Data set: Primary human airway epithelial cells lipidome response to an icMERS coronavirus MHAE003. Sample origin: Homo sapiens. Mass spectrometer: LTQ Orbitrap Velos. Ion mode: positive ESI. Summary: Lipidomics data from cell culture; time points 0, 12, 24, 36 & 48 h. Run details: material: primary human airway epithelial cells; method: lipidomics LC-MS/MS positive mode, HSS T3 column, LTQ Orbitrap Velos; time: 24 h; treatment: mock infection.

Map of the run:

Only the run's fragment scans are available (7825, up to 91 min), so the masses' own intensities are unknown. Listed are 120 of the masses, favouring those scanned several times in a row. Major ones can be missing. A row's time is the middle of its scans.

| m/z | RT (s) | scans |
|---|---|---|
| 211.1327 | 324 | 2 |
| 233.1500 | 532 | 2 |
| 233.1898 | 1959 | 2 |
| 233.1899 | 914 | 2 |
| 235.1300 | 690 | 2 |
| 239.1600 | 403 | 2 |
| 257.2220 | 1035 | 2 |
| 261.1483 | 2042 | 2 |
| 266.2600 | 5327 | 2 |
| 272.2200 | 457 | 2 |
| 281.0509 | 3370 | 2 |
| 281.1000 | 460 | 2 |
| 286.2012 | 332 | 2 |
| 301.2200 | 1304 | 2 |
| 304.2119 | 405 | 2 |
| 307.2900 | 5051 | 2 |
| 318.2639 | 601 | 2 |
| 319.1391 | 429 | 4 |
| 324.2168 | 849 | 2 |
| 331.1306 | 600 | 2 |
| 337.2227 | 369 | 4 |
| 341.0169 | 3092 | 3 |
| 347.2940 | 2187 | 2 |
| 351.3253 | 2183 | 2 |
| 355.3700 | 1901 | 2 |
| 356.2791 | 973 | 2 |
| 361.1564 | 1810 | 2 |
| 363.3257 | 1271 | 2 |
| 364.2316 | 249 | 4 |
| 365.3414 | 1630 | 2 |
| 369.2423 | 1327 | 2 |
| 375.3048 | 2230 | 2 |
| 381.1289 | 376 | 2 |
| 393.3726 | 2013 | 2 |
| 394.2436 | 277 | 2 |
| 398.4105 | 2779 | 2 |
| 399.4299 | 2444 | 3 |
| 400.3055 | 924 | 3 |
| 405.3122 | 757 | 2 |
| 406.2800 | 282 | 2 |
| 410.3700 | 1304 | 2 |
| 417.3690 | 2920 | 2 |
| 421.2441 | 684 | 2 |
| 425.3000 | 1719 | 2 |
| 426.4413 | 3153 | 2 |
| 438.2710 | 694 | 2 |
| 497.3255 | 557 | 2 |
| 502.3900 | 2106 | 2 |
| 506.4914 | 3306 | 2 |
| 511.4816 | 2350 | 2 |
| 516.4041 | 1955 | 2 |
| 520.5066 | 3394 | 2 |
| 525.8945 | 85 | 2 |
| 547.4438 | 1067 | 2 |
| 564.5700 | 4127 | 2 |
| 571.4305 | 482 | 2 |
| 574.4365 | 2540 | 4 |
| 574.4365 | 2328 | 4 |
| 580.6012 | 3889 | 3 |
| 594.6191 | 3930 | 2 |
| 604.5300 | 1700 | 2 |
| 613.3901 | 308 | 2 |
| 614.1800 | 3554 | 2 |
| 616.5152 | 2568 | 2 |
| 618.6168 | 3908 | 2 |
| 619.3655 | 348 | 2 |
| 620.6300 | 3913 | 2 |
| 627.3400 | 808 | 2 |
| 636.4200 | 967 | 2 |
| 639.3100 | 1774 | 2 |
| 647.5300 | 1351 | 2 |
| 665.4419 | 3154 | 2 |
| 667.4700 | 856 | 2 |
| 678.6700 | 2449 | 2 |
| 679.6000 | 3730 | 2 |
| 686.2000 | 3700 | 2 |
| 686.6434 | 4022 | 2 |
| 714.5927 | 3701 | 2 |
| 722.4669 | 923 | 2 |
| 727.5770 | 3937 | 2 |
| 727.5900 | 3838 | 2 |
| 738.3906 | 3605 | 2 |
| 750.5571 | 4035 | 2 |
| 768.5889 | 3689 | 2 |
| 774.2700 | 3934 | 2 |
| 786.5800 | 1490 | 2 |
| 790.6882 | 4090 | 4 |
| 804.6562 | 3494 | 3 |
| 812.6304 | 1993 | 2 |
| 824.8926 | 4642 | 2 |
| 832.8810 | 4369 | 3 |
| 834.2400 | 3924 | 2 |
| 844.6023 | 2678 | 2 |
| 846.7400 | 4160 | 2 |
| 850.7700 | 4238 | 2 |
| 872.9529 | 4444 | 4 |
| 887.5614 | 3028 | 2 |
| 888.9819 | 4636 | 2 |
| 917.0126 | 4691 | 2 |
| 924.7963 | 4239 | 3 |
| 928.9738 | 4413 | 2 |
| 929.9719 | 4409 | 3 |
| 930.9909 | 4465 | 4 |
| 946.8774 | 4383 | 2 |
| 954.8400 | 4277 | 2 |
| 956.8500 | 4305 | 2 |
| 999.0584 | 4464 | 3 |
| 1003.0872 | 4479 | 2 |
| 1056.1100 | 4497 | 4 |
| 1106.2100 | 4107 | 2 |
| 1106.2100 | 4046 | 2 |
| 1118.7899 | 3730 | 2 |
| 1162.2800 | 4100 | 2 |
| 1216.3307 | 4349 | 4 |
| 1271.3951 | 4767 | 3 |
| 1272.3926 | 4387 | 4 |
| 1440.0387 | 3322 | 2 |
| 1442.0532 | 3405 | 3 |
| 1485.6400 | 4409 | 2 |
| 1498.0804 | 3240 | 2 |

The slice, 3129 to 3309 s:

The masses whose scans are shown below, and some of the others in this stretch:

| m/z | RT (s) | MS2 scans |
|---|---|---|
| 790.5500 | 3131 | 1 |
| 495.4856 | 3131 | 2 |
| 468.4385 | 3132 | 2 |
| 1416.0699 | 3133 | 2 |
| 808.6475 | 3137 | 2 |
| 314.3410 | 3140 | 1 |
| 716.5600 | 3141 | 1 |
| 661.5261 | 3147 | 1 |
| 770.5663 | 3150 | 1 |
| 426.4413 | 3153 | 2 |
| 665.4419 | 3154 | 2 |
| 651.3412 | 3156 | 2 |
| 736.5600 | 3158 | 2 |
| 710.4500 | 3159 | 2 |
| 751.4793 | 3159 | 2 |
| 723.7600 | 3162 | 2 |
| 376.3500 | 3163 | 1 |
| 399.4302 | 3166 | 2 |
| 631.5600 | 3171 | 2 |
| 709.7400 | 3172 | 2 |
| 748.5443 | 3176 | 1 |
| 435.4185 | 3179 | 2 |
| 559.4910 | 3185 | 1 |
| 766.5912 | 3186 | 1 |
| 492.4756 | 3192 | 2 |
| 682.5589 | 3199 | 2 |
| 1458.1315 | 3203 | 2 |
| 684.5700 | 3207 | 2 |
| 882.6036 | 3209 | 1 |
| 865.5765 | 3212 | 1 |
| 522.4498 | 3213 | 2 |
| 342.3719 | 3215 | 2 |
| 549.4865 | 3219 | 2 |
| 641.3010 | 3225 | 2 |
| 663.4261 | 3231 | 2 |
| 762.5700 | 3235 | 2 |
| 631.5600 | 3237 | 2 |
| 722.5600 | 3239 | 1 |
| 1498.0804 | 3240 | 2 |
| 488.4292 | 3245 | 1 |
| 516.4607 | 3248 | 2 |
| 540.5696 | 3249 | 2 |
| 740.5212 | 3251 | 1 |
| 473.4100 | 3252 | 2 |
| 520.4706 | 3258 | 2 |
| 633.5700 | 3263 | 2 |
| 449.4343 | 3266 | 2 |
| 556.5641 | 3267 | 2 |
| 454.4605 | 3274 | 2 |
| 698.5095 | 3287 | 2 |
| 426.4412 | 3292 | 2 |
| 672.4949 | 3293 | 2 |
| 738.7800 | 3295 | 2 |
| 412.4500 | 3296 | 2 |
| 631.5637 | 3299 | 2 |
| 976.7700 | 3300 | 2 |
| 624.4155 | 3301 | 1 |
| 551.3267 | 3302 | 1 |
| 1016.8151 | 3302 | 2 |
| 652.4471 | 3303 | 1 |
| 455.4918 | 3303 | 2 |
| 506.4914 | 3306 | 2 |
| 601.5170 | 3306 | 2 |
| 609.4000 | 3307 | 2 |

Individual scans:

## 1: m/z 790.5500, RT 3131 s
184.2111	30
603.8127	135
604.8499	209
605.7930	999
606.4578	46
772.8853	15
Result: Best ion formula, uncertain: C42H79NO10P+. What was isolated is the M+2 isotope of that ion.

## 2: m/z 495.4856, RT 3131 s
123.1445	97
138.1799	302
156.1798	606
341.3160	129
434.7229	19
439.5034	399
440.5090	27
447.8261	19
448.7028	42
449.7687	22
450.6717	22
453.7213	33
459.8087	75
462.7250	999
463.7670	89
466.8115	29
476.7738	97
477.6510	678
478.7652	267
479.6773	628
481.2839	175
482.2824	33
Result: Composition C31H63N2O2+; not identified further. This scan alone may not settle the call. Much of the strong signal is not assigned to this ion.

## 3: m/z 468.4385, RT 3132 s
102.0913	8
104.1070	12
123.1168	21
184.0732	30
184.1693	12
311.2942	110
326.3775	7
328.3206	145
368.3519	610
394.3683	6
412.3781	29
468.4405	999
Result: Likely CCCCCCCCCCCCCCCCCC(=O)OCCN1C(C)(C)CC(O)CC1(C)C or a close isomer (C29H57NO3, [M+H]+). (p = 0.74). Likely class: Fatty Acyls.
Assigned peaks: 311.2942: C20H39O2+; 328.3206: C20H42NO2+; 368.3519: C23H46NO2+; 412.3781: C25H50NO3+; 468.4405: C29H58NO3+ precursor

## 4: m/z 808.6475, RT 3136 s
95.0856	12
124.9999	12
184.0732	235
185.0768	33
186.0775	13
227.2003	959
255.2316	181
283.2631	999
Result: Likely CCCCCCCCCCCCCCCC(=O)OCCOCCOCCOCCOCCOCCOCCOCCOC(=O)CCCCCCCCCCC or a close isomer (C44H86O11, [M+NH4]+). (p = 0.79). Likely class: Glycerolipids.
Assigned peaks: 227.2003: C14H27O2+; 255.2316: C16H31O2+; 283.2631: C18H35O2+

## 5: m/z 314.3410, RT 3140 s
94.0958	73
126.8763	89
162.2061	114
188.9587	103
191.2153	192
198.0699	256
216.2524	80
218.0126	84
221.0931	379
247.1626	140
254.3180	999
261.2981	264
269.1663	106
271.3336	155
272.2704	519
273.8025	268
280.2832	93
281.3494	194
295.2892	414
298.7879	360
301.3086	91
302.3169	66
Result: Best ion formula, uncertain: C20H44NO+. This scan alone may not settle the call. Much of the strong signal is not assigned to this ion.

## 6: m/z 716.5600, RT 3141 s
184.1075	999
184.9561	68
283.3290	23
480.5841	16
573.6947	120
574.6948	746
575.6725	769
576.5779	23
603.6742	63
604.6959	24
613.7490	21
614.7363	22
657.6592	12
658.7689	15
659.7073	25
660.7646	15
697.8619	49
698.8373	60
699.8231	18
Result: Best ion formula, uncertain: C40H79NO7P+. This scan alone may not settle the call. Much of the strong signal is not assigned to this ion.

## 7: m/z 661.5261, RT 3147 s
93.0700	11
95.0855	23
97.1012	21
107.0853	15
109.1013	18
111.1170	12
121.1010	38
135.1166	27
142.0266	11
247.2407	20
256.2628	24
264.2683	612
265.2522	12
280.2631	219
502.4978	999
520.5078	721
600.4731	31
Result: Probably PE-Cer 34:1;O2, C36H73N2O6P, as [M+H]+. (p = 0.83).
Assigned peaks: 264.2683: C18H34N+; 280.2631: C18H34NO+; 502.4978: C34H64NO+; 520.5078: C34H66NO2+

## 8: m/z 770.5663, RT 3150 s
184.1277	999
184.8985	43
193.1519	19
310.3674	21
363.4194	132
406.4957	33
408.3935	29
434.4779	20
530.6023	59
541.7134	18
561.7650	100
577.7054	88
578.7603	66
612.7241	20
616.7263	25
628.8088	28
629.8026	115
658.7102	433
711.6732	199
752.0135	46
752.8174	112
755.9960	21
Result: Best ion formula, uncertain: C43H81NO8P+. Much of the strong signal is not assigned to this ion.

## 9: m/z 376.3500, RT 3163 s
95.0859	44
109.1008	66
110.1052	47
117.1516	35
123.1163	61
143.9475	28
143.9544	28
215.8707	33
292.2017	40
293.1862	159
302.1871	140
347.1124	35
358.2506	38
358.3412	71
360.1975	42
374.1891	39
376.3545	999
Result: Neutral losses: H2O to 358.3412. Fragments with one fitting formula: 123.1163 C9H15+, 109.1008 C8H13+, 95.0859 C7H11+. No formula scored well. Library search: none.

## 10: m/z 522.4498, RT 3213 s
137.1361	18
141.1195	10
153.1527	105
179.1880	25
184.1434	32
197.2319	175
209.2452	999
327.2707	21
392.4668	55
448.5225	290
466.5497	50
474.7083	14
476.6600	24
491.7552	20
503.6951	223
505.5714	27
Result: Composition C32H60NO4+; not identified further. This scan alone may not settle the call. Much of the strong signal is not assigned to this ion.

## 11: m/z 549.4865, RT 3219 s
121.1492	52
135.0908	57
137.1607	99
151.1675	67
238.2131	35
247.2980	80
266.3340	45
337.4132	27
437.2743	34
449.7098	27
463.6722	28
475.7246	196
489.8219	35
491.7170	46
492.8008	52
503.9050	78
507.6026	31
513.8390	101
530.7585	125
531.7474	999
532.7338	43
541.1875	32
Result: Composition C35H65O4+; not identified further. This scan alone may not settle the call.

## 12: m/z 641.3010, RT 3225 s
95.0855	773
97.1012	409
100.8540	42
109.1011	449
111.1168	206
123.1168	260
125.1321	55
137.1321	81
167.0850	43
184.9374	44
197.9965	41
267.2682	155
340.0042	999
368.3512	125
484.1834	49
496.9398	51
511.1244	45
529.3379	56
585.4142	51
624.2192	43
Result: Fragments with one fitting formula: 137.1321 C10H17+, 125.1321 C9H17+, 123.1168 C9H15+, 111.1168 C8H15+, 109.1011 C8H13+, 97.1012 C7H13+, 95.0855 C7H11+. No formula scored well. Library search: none.

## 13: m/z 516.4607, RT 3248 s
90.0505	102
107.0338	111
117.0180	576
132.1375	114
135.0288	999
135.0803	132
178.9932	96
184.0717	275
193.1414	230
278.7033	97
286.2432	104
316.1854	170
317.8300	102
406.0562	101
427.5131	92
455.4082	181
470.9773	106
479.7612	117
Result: Best ion formula, uncertain: C30H62NO5+. (p = 0.80).
Assigned peaks: 107.0338: C3H7O4+; 117.0180: C4H5O4+; 135.0288: C4H7O5+; 135.0803: C9H11O+; 455.4082: C28H55O4+
Possible structures for C30H58O5 [M+NH4]+ (probability): bis(11-methyldodecyl) 2-hydroxybutanedioate, CC(C)CCCCCCCCCCOC(=O)CC(O)C(=O)OCCCCCCCCCCC(C)C (0.05); tridecyl 2-(2-oxo-2-tridecoxyethoxy)acetate, CCCCCCCCCCCCCOC(=O)COCC(=O)OCCCCCCCCCCCCC (0.04); ditridecyl 2-hydroxybutanedioate, CCCCCCCCCCCCCOC(=O)CC(O)C(=O)OCCCCCCCCCCCCC (0.03); other (0.88)

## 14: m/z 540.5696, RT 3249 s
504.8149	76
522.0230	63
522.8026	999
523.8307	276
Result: Best ion formula, uncertain: C35H74NO2+.

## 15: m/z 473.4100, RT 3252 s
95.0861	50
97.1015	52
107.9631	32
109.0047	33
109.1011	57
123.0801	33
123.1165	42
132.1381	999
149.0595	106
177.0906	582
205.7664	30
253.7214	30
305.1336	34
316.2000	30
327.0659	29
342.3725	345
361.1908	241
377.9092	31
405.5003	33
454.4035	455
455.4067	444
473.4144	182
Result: Fragments with one fitting formula: 132.1381 C7H18NO+, 109.1011 C8H13+, 97.1015 C7H13+. No formula scored well. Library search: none.

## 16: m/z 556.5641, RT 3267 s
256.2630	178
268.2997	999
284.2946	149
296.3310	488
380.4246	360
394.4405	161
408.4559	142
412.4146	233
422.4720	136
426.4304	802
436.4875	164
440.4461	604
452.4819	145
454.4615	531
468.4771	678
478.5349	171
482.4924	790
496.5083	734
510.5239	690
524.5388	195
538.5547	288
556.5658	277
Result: Likely formula C35H73NO3 ([M+H]+, ion C35H74NO3+). (p = 0.83).
Assigned peaks: 256.2630: C16H34NO+; 268.2997: C18H38N+; 284.2946: C18H38NO+; 296.3310: C20H42N+; 380.4246: C26H54N+; 394.4405: C27H56N+; 408.4559: C28H58N+; 412.4146: C26H54NO2+; 422.4720: C29H60N+; 426.4304: C27H56NO2+; 436.4875: C30H62N+; 440.4461: C28H58NO2+; 452.4819: C30H62NO+; 454.4615: C29H60NO2+; 468.4771: C30H62NO2+; 478.5349: C33H68N+; 482.4924: C31H64NO2+; 496.5083: C32H66NO2+; 510.5239: C33H68NO2+; 524.5388: C34H70NO2+; 538.5547: C35H72NO2+; 556.5658: C35H74NO3+ precursor

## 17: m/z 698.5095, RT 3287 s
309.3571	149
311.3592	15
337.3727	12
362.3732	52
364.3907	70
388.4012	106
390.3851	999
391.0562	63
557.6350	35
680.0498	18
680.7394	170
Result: Composition C39H73NO7P+; not identified further. (p = 0.98) Likely class: Glycerophospholipids. This scan alone may not settle the call.

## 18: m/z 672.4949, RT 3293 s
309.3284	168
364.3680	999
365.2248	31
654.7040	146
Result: Composition C37H71NO7P+; not identified further. (p = 0.97) Likely class: Glycerophospholipids. This scan alone may not settle the call.

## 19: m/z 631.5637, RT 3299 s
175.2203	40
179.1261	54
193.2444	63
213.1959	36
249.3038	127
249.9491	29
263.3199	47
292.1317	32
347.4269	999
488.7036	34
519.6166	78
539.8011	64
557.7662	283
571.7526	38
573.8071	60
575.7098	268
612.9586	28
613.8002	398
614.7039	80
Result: Composition C41H75O4+; not identified further. This scan alone may not settle the call.

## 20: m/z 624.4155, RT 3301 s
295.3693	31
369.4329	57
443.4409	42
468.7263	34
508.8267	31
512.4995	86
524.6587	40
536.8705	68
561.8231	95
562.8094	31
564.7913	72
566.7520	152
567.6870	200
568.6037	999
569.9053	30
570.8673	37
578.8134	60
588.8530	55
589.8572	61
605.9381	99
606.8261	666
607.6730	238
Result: Best ion formula, uncertain: C38H59NO4P+. This ion alone may not settle the call.

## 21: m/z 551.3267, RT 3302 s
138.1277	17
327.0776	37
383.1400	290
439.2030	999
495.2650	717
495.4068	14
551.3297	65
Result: [M+H]+ of C34H47O4P; a weak lead is bis(2,4-ditert-butylphenyl) phenyl phosphate, CC(C)(C)c1ccc(OP(=O)(Oc2ccccc2)Oc2ccc(C(C)(C)C)cc2C(C)(C)C)c(C(C)(C)C)c1 or something close to it. (p = 0.52).
Assigned peaks: 383.1400: C22H24O4P+; 439.2030: C26H32O4P+; 495.2650: C30H40O4P+; 551.3297: C34H48O4P+ precursor
Possible structures for C34H47O4P [M+H]+ (probability): bis(2,4-ditert-butylphenyl) phenyl phosphate, CC(C)(C)c1ccc(OP(=O)(Oc2ccccc2)Oc2ccc(C(C)(C)C)cc2C(C)(C)C)c(C(C)(C)C)c1 (0.34); other (0.66)

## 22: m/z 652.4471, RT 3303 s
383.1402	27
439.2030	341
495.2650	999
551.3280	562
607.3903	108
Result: Neutral losses: C2H7N to 607.3903. Ranked ion formulas (unconfirmed): C40H63NO4P+ 0.08. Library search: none.

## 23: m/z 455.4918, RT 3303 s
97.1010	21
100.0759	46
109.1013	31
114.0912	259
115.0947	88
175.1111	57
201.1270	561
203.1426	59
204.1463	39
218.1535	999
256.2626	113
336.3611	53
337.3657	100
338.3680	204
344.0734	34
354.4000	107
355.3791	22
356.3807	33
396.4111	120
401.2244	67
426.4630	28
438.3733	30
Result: Ranked ion formulas (unconfirmed): C29H63N2O+ 0.51. The first would be C29H62N2O as [M+H]+. If C29H63N2O+: peaks explained: 256.2626 C16H34NO+, 114.0912 C6H12NO+, 100.0759 C5H10NO+. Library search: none.

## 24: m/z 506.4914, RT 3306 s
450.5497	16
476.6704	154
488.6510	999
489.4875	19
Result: Composition C33H64NO2+; not identified further. This scan alone may not settle the call. Much of the strong signal is not assigned to this ion.

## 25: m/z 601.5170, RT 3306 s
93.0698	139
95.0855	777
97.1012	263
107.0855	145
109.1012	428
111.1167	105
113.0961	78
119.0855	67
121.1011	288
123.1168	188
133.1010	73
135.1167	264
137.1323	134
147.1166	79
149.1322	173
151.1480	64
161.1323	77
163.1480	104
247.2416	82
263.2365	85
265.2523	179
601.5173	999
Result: Likely formula C39H70O5 ([M+H-H2O]+, ion C39H69O4+). (p = 0.83).
Assigned peaks: 93.0698: C7H9+; 95.0855: C7H11+; 97.1012: C7H13+; 107.0855: C8H11+; 109.1012: C8H13+; 111.1167: C8H15+; 113.0961: C7H13O+; 119.0855: C9H11+; 121.1011: C9H13+; 123.1168: C9H15+; 133.1010: C10H13+; 135.1167: C10H15+; 137.1323: C10H17+; 147.1166: C11H15+; 149.1322: C11H17+; 151.1480: C11H19+; 161.1323: C12H17+; 163.1480: C12H19+; 247.2416: C18H31+; 263.2365: C18H31O+; 265.2523: C18H33O+; 601.5173: C39H69O4+ precursor

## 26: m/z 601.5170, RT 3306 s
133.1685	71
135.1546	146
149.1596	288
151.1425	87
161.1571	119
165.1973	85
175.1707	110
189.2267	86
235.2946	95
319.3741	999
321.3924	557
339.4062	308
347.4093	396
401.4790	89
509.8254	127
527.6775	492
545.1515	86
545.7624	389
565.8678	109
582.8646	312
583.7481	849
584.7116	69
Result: Best ion formula, uncertain: C39H69O4+. This scan alone may not settle the call.

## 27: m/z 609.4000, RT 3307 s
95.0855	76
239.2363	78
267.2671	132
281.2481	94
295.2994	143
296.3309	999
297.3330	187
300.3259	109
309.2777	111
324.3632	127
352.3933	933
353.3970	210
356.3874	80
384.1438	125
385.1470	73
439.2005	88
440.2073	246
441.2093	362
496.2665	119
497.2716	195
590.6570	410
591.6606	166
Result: Fragments with one fitting formula: 95.0855 C7H11+. No formula scored well. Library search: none.

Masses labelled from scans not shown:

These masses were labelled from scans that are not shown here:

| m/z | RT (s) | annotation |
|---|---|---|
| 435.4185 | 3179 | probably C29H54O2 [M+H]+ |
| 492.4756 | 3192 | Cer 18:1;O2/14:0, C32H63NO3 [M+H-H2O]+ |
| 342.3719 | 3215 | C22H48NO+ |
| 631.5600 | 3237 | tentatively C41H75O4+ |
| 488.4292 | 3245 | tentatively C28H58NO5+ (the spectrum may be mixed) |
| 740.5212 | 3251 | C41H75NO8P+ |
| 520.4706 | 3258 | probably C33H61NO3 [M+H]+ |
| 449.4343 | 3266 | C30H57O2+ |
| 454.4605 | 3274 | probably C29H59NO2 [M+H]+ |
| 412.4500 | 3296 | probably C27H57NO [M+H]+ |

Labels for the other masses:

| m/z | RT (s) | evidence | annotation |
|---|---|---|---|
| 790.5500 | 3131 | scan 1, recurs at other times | perhaps an isotope peak of C42H79NO10P+ (perhaps background, or a peak's tail) |
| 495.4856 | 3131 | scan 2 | probably C31H63N2O2+ (the spectrum may be mixed) |
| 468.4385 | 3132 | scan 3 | likely CCCCCCCCCCCCCCCCCC(=O)OCCN1C(C)(C)CC(O)CC1(C)C or an isomer, C29H57NO3 [M+H]+, usually a lab contaminant |
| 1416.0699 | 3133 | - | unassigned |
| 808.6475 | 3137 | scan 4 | likely CCCCCCCCCCCCCCCC(=O)OCCOCCOCCOCCOCCOCCOCCOCCOC(=O)CCCCCCCCCCC or an isomer, C44H86O11 [M+NH4]+, usually a lab contaminant |
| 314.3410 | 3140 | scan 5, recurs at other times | tentatively C20H44NO+ (the spectrum may be mixed) (perhaps background, or a peak's tail) |
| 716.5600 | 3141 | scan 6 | tentatively C40H79NO7P+ (the spectrum may be mixed) |
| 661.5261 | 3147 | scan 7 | likely PE-Cer 34:1;O2, C36H73N2O6P [M+H]+ |
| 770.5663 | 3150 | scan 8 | tentatively C43H81NO8P+ (the spectrum may be mixed) |
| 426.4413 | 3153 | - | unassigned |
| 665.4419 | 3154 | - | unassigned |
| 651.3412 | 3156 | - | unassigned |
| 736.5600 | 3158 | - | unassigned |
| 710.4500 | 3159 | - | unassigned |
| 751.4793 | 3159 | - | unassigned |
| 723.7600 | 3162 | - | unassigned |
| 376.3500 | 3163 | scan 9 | unassigned |
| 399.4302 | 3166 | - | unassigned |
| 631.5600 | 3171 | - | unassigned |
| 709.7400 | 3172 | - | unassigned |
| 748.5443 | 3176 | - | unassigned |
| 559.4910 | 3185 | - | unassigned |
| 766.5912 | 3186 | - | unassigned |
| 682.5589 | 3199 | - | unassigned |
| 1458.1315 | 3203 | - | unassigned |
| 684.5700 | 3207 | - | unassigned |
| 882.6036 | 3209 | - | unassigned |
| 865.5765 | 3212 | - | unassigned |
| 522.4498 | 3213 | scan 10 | probably C32H60NO4+ (the spectrum may be mixed) |
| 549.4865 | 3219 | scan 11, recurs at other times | probably C35H65O4+ (perhaps background, or a peak's tail) |
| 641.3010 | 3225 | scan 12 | unassigned |
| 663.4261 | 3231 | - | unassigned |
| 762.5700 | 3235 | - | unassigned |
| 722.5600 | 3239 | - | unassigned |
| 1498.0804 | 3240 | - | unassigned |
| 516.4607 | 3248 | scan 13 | tentatively C30H62NO5+ |
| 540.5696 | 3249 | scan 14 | tentatively C35H74NO2+ |
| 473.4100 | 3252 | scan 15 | unassigned |
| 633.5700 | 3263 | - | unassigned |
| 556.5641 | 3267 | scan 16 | probably C35H73NO3 [M+H]+ |
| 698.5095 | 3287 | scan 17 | probably C39H73NO7P+ |
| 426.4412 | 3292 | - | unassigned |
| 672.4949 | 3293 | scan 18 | probably C37H71NO7P+ |
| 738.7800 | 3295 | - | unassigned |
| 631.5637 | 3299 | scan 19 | probably C41H75O4+ |
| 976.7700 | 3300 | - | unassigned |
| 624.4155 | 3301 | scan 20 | tentatively C38H59NO4P+ |
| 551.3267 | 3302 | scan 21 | tentatively bis(2,4-ditert-butylphenyl) phenyl phosphate or an isomer, C34H47O4P [M+H]+, usually a lab contaminant |
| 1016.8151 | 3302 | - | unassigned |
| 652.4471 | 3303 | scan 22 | unassigned |
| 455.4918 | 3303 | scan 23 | unassigned |
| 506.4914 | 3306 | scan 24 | probably C33H64NO2+ (the spectrum may be mixed) |
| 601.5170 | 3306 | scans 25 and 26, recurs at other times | probably C39H70O5 [M+H-H2O]+ (perhaps background, or a peak's tail) |
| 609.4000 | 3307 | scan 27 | unassigned |